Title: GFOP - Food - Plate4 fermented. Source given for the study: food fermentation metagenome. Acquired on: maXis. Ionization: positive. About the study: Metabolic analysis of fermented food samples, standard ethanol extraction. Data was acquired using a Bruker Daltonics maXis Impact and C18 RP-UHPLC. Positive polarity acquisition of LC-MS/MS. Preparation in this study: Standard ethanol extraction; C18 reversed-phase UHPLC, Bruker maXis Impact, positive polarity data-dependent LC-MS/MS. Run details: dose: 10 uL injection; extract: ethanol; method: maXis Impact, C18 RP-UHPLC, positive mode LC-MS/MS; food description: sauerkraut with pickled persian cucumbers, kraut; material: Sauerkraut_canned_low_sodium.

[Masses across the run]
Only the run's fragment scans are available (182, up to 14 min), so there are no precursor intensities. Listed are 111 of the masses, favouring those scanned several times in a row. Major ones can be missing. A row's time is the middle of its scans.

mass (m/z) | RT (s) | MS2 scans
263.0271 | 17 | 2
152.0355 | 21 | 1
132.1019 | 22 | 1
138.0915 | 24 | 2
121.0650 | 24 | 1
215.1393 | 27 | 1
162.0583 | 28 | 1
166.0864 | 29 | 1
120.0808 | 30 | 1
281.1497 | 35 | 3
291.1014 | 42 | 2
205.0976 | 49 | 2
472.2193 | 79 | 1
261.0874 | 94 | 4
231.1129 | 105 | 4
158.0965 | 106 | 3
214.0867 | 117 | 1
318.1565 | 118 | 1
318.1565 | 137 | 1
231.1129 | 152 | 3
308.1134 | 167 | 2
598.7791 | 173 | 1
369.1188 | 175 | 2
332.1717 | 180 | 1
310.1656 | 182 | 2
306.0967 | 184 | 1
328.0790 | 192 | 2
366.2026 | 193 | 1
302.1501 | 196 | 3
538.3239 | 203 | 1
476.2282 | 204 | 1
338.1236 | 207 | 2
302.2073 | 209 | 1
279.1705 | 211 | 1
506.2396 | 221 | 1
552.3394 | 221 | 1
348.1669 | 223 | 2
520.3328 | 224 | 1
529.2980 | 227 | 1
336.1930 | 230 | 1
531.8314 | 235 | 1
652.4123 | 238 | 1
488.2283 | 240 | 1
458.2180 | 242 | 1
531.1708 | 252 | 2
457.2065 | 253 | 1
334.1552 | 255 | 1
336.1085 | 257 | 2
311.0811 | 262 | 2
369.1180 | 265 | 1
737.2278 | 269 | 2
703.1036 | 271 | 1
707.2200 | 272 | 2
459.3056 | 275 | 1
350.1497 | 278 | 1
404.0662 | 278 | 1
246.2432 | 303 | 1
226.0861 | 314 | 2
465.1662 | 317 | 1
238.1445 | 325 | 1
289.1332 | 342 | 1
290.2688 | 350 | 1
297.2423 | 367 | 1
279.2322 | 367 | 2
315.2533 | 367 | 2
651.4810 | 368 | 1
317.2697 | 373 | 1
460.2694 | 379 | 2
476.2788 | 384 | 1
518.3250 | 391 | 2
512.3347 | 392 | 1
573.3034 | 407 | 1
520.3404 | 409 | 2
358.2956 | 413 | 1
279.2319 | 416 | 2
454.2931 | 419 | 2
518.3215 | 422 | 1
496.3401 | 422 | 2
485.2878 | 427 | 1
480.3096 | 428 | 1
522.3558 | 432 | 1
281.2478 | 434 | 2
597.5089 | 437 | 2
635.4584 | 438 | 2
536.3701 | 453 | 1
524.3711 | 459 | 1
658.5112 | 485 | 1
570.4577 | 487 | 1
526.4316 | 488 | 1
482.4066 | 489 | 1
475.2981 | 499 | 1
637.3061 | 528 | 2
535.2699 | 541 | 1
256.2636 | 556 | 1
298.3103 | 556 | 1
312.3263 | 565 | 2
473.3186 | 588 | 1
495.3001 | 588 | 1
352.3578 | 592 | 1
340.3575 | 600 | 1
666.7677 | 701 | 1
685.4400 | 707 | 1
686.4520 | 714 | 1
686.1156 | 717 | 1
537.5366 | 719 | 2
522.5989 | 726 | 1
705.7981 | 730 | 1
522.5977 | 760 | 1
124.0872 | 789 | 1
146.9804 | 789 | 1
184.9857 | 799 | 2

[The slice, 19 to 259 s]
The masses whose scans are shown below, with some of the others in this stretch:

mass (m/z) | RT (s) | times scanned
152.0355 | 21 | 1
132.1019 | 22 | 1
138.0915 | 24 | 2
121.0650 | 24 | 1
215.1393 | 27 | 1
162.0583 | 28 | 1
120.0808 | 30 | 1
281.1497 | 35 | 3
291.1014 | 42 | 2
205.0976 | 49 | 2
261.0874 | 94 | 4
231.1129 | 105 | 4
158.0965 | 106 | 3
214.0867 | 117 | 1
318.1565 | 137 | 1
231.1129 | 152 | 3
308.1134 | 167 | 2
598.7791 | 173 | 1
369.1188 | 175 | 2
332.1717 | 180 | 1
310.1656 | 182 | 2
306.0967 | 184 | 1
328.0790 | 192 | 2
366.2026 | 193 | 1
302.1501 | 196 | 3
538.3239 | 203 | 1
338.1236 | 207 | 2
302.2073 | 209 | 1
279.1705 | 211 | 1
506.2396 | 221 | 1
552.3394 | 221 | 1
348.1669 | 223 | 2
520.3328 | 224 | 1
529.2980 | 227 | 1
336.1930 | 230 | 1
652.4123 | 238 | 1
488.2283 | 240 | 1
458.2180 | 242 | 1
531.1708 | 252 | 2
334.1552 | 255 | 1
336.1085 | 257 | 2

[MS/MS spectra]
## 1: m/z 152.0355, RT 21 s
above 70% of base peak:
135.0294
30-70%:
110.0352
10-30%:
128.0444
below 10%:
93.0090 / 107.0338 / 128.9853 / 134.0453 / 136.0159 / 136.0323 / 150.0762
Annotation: No confident match or formula.

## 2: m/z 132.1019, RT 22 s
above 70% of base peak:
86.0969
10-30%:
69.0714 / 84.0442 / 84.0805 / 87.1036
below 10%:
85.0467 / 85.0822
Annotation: Tentatively Leucine, CC(C)CC(N)C(=O)O or a related isomer (C6H13NO2, [M+H]+). Estimated probability 0.62. Likely class: Carboxylic acids and derivatives.
Assigned peaks:
86.0969: C5H12N+
84.0805: C5H10N+
84.0442: C4H6NO+

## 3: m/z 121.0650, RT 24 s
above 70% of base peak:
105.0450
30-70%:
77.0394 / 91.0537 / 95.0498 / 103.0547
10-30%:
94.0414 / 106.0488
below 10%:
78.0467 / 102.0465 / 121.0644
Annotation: Composition C8H9O+; not identified further. Estimated probability 1.00.
Assigned peaks:
121.0644: C8H9O+ (precursor)
103.0547: C8H7+
95.0498: C6H7O+
94.0414: C6H6O+•
91.0537: C7H7+
77.0394: C6H5+

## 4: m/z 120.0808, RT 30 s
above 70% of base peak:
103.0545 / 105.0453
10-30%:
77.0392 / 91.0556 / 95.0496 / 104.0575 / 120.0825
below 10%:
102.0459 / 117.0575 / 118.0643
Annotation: Composition C8H10N+; not identified further. May be an in-source fragment.

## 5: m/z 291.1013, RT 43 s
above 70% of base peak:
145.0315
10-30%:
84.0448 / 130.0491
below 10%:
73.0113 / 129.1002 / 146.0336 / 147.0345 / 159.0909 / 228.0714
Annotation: Tentatively CC=CSCC(NC(=O)CCC(N)C(=O)O)C(=O)O (C11H18N2O5S, [M+H]+). Estimated probability 0.59. Likely class: Carboxylic acids and derivatives. A better scan would help confirm this.
Structure candidates for C11H18N2O5S [M+H]+, most likely first:
CC=CSCC(NC(=O)CCC(N)C(=O)O)C(=O)O, p=59%
none of these, p=41%
Assigned peaks:
145.0315: C6H9O2S+
130.0491: C5H8NO3+
84.0448: C4H6NO+
73.0113: C3H5S+

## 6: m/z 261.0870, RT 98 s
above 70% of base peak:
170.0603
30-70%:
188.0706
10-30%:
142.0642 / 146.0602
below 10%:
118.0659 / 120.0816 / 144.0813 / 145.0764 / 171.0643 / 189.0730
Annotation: Tentatively O=C(O)C1Cc2c([nH]c3ccccc23)C(C(=O)O)N1 (C13H12N2O4, [M+H]+). Estimated probability 0.58.
Structure candidates for C13H12N2O4 [M+H]+, most likely first:
O=C(O)C1Cc2c([nH]c3ccccc23)C(C(=O)O)N1, p=58%
none of these, p=42%
Assigned peaks:
188.0706: C11H10NO2+
170.0603: C11H8NO+
146.0602: C9H8NO+
145.0764: C9H9N2+
144.0813: C10H10N+
120.0816: C8H10N+
118.0659: C8H8N+

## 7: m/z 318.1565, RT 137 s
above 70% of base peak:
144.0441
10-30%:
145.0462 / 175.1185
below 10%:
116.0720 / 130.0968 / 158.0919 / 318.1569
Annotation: Tentatively N-(1H-indolyl-3-carbonyl)-arginine (2), N=C(N)NCCCC(NC(=O)c1c[nH]c2ccccc12)C(=O)O (C15H19N5O3, [M+H]+). Estimated probability 0.55. Likely class: Carboxylic acids and derivatives.
Structure candidates for C15H19N5O3 [M+H]+, most likely first:
N-(1H-indolyl-3-carbonyl)-arginine (2), N=C(N)NCCCC(NC(=O)c1c[nH]c2ccccc12)C(=O)O, p=55%
none of these, p=45%
Assigned peaks:
318.1569: C15H20N5O3+ (precursor)
175.1185: C6H15N4O2+
158.0919: C6H12N3O2+
144.0441: C9H6NO+

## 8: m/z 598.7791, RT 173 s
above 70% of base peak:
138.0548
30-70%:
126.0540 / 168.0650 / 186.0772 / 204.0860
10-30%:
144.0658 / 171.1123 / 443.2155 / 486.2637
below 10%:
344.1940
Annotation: Fragments with one fitting formula: 144.0658 C6H10NO3+, 138.0548 C7H8NO2+.

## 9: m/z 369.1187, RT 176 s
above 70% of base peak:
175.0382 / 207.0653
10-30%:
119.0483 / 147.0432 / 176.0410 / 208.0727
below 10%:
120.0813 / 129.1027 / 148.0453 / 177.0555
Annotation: Ion C17H21O9+, likely [M+H]+ of C17H20O9; structure open. A better scan would help confirm this. Estimated probability 0.92.
Assigned peaks:
208.0727: C11H12O4+•
207.0653: C11H11O4+
177.0555: C10H9O3+
175.0382: C10H7O3+
147.0432: C9H7O2+

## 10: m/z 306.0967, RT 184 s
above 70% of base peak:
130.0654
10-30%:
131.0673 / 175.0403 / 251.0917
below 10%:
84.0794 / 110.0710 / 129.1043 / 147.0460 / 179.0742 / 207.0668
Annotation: Losses from the precursor: C6H8O6 to 130.0654. Fragments with one fitting formula: 130.0654 C9H8N+, 110.0710 C5H8N3+.

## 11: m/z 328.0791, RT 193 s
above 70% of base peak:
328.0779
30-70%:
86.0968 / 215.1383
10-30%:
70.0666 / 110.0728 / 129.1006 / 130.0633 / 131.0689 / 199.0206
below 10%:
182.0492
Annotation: Fragments with one fitting formula: 86.0968 C5H12N+.

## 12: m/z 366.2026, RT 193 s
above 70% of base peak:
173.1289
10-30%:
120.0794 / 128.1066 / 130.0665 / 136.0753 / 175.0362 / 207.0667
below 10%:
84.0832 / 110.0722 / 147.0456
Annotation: Ion C18H28N3O5+, likely [M+H]+ of C18H27N3O5; structure open. Estimated probability 0.77.
Structure candidates for C18H27N3O5 [M+H]+, most likely first:
Ser-Leu-Phe, CC(C)CC(NC(=O)C(N)CO)C(=O)NC(Cc1ccccc1)C(=O)O, p=18%
Ser-Ile-Phe, CCC(C)C(NC(=O)C(N)CO)C(=O)NC(Cc1ccccc1)C(=O)O, p=8%
Thr-Val-Phe, CC(C)C(NC(=O)C(N)C(C)O)C(=O)NC(Cc1ccccc1)C(=O)O, p=6%
Tyr-Leu-Ala, CC(C)CC(NC(=O)C(N)Cc1ccc(O)cc1)C(=O)NC(C)C(=O)O, p=3%
none of these, p=65%
Assigned peaks:
173.1289: C8H17N2O2+
136.0753: C8H10NO+
128.1066: C7H14NO+
110.0722: C5H8N3+

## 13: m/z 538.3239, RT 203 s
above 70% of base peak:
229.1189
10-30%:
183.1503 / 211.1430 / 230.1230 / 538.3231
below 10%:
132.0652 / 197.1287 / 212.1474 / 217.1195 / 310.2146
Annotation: Ion C26H44N5O7+, likely [M+H]+ of C26H43N5O7; structure open. Estimated probability 0.80.
Structure candidates for C26H43N5O7 [M+H]+, most likely first:
CC(C)CC(N)C(=O)N1CCCC1C(=O)NC(C(=O)N1CCCC1C(=O)N1CC(O)CC1C(=O)O)C(C)C (in silico), p=11%
none of these, p=89%
Assigned peaks:
538.3231: C26H44N5O7+ (precursor)
229.1189: C10H17N2O4+
217.1195: C9H17N2O4+
211.1430: C9H17N5O+•
197.1287: C10H17N2O2+
183.1503: C10H19N2O+
132.0652: C5H10NO3+

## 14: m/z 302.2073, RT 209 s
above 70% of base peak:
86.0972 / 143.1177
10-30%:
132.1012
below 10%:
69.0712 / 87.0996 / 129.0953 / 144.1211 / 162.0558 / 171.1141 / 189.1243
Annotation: Ion C14H28N3O4+, likely [M+H]+ of C14H27N3O4; structure open. Estimated probability 0.99.
Structure candidates for C14H27N3O4 [M+H]+, most likely first:
Gly-Ile-Ile, CCC(C)C(NC(=O)C(NC(=O)CN)C(C)CC)C(=O)O, p=17%
Gly-Leu-Ile, CCC(C)C(NC(=O)C(CC(C)C)NC(=O)CN)C(=O)O, p=5%
Gly-Ile-Leu, CCC(C)C(NC(=O)CN)C(=O)NC(CC(C)C)C(=O)O, p=4%
none of these, p=74%
Assigned peaks:
189.1243: C8H17N2O3+
162.0558: C9H8NO2+
143.1177: C7H15N2O+
132.1012: C6H14NO2+
86.0972: C5H12N+

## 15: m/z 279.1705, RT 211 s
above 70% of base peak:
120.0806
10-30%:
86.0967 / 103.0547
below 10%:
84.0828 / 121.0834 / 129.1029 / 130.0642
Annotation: Tentatively 2-[[(2S)-2-amino-3-phenylpropanoyl]amino]hexanoic acid, CCCCC(NC(=O)C(N)Cc1ccccc1)C(=O)O or a related isomer (C15H22N2O3, [M+H]+). Estimated probability 0.52. Likely class: Carboxylic acids and derivatives.
Assigned peaks:
129.1029: C6H13N2O+
120.0806: C8H10N+
103.0547: C8H7+
86.0967: C5H12N+

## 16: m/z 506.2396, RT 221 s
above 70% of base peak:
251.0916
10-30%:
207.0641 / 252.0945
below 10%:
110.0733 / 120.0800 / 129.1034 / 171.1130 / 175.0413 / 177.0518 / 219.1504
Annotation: Ion formula probably C26H36NO9+. Estimated probability 0.53.
Assigned peaks:
251.0916: C13H15O5+
120.0800: C8H10N+

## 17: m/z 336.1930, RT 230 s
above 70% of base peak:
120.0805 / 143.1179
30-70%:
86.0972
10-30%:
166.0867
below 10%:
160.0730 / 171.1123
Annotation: Ion C17H26N3O4+, likely [M+H]+ of C17H25N3O4; structure open. Estimated probability 0.99.
Structure candidates for C17H25N3O4 [M+H]+, most likely first:
Gly-Ile-Phe, CCC(C)C(NC(=O)CN)C(=O)NC(Cc1ccccc1)C(=O)O, p=22%
Gly-Leu-Phe, CC(C)CC(NC(=O)CN)C(=O)NC(Cc1ccccc1)C(=O)O, p=19%
none of these, p=59%
Assigned peaks:
171.1123: C8H15N2O2+
166.0867: C9H12NO2+
143.1179: C7H15N2O+
120.0805: C8H10N+
86.0972: C5H12N+

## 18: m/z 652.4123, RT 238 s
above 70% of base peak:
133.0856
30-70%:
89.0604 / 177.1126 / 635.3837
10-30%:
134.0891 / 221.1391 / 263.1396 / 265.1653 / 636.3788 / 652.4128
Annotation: Likely HO-PEG14-OH, OCCOCCOCCOCCOCCOCCOCCOCCOCCOCCOCCOCCOCCOCCO (C28H58O15, [M+NH4]+). Estimated probability 0.86. Likely class: Organooxygen compounds.
Structure candidates for C28H58O15 [M+NH4]+, most likely first:
HO-PEG14-OH, OCCOCCOCCOCCOCCOCCOCCOCCOCCOCCOCCOCCOCCOCCO, p=86%
none of these, p=14%
Assigned peaks:
652.4128: C28H62NO15+ (precursor)
636.3788: C27H58NO15+
635.3837: C28H59O15+
265.1653: C12H25O6+
221.1391: C10H21O5+
177.1126: C8H17O4+
133.0856: C6H13O3+
89.0604: C4H9O2+

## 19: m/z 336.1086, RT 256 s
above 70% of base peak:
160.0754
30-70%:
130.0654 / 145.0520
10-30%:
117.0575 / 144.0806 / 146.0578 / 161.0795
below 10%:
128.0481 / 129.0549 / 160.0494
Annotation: Tentatively COn1cc(CC2(O)C(=O)OC3C(O)COC32O)c2ccccc21 or a related isomer (C16H17NO7, [M+H]+). Estimated probability 0.52.
Assigned peaks:
160.0754: C10H10NO+
145.0520: C9H7NO+•
144.0806: C10H10N+
130.0654: C9H8N+
129.0549: C6H9O3+
117.0575: C8H7N+•

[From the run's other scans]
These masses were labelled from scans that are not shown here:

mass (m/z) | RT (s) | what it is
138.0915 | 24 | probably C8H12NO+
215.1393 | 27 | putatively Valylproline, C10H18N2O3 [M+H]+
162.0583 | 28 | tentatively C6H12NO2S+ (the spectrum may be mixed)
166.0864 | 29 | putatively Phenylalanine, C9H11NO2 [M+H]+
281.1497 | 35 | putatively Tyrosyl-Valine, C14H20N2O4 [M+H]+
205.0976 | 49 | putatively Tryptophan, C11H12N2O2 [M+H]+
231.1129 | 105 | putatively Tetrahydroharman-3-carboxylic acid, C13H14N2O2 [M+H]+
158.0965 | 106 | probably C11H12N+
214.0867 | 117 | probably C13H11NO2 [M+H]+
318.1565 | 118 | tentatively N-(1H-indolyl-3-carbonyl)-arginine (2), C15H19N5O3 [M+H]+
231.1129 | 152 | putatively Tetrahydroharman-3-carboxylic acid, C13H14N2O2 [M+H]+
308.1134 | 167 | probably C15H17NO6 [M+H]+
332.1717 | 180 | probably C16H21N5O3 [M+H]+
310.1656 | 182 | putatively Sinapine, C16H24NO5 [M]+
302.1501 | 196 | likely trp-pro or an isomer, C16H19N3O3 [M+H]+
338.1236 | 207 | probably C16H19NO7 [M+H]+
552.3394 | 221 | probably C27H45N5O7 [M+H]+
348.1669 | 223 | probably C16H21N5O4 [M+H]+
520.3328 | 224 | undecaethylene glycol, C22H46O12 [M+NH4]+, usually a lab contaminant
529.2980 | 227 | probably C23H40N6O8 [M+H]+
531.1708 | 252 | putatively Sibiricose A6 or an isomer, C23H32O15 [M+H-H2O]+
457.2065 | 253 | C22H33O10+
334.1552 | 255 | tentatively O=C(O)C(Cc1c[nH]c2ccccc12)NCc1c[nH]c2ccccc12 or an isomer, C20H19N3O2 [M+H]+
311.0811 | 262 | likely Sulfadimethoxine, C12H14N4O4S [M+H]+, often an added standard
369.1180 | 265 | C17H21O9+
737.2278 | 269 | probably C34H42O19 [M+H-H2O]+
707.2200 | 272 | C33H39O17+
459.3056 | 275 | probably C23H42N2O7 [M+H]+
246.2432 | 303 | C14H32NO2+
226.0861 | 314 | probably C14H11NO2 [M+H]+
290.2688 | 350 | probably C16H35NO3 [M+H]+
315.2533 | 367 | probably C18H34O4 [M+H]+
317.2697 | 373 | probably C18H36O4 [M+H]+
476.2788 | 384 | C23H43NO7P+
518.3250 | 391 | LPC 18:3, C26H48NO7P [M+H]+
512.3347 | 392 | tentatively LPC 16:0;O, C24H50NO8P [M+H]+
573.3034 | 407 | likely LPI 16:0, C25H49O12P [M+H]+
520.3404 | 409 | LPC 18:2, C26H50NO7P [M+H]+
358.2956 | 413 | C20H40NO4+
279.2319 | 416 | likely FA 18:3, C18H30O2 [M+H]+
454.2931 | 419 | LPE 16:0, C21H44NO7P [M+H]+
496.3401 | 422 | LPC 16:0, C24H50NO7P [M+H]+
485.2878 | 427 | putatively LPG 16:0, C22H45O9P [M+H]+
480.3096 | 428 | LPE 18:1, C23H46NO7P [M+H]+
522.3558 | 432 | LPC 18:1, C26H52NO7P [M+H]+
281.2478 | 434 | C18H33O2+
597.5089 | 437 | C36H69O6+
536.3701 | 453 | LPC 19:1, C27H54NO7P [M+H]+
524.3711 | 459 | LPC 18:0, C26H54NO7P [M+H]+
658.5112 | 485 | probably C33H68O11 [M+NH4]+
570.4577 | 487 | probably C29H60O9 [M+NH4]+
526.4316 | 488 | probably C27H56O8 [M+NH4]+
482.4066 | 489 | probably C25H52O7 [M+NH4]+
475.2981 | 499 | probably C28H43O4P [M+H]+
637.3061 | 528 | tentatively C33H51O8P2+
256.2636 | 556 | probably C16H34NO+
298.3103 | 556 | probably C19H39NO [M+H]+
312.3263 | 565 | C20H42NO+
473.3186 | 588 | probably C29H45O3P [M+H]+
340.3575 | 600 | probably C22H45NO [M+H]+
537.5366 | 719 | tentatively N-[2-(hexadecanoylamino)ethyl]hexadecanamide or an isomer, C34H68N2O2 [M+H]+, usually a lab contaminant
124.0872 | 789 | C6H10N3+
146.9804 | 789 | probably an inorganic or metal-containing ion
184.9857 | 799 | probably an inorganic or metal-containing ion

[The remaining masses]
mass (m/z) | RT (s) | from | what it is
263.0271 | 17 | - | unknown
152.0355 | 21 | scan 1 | unknown
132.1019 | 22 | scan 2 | tentatively Leucine or an isomer, C6H13NO2 [M+H]+
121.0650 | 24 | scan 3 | C8H9O+
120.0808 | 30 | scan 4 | probably C8H10N+
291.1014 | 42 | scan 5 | tentatively CC=CSCC(NC(=O)CCC(N)C(=O)O)C(=O)O, C11H18N2O5S [M+H]+
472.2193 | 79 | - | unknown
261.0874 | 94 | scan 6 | tentatively O=C(O)C1Cc2c([nH]c3ccccc23)C(C(=O)O)N1, C13H12N2O4 [M+H]+
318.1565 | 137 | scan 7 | tentatively N-(1H-indolyl-3-carbonyl)-arginine (2), C15H19N5O3 [M+H]+
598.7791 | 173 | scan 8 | unknown
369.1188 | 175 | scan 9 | probably C17H20O9 [M+H]+
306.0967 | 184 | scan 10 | unknown
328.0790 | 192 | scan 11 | unknown
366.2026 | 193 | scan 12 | probably C18H27N3O5 [M+H]+
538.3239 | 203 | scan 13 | probably C26H43N5O7 [M+H]+
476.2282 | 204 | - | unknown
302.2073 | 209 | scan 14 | probably C14H27N3O4 [M+H]+
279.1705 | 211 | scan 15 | tentatively 2-[[(2S)-2-amino-3-phenylpropanoyl]amino]hexanoic acid or an isomer, C15H22N2O3 [M+H]+
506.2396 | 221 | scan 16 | tentatively C26H36NO9+
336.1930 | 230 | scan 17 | probably C17H25N3O4 [M+H]+
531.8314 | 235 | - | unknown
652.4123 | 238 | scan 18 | likely HO-PEG14-OH, C28H58O15 [M+NH4]+, usually a lab contaminant
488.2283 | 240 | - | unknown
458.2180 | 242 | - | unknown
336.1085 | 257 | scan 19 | tentatively COn1cc(CC2(O)C(=O)OC3C(O)COC32O)c2ccccc21 or an isomer, C16H17NO7 [M+H]+
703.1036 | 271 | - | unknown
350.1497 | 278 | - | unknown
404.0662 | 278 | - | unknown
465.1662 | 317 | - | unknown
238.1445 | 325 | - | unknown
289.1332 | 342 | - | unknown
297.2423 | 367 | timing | probably [M+H-H2O]+ of the molecule that gives 315.2533 (C18H34O4)
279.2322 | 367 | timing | probably [M+H-2H2O]+ of the molecule that gives 315.2533 (C18H34O4)
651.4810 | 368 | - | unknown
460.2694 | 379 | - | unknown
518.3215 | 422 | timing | probably [M+Na]+ of the molecule that gives 496.3401 (LPC 16:0)
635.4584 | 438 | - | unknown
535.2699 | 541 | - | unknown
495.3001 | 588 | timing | probably [M+Na]+ of the molecule that gives 473.3186 (C29H45O3P)
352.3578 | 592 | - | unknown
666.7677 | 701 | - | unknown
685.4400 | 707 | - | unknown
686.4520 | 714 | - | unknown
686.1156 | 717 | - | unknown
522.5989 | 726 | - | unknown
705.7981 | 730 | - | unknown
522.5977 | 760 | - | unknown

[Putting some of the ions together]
- At 367 s, 3 masses probably come from one molecule, C18H34O4: 315.2533 [M+H]+, 297.2423 [M+H-H2O]+ and 279.2322 [M+H-2H2O]+.
- At 422 s, 2 masses probably come from one molecule, LPC 16:0 (C24H50NO7P): 496.3401 [M+H]+ and 518.3215 [M+Na]+.
- At 588 s, 2 masses probably come from one molecule, C29H45O3P: 473.3186 [M+H]+ and 495.3001 [M+Na]+.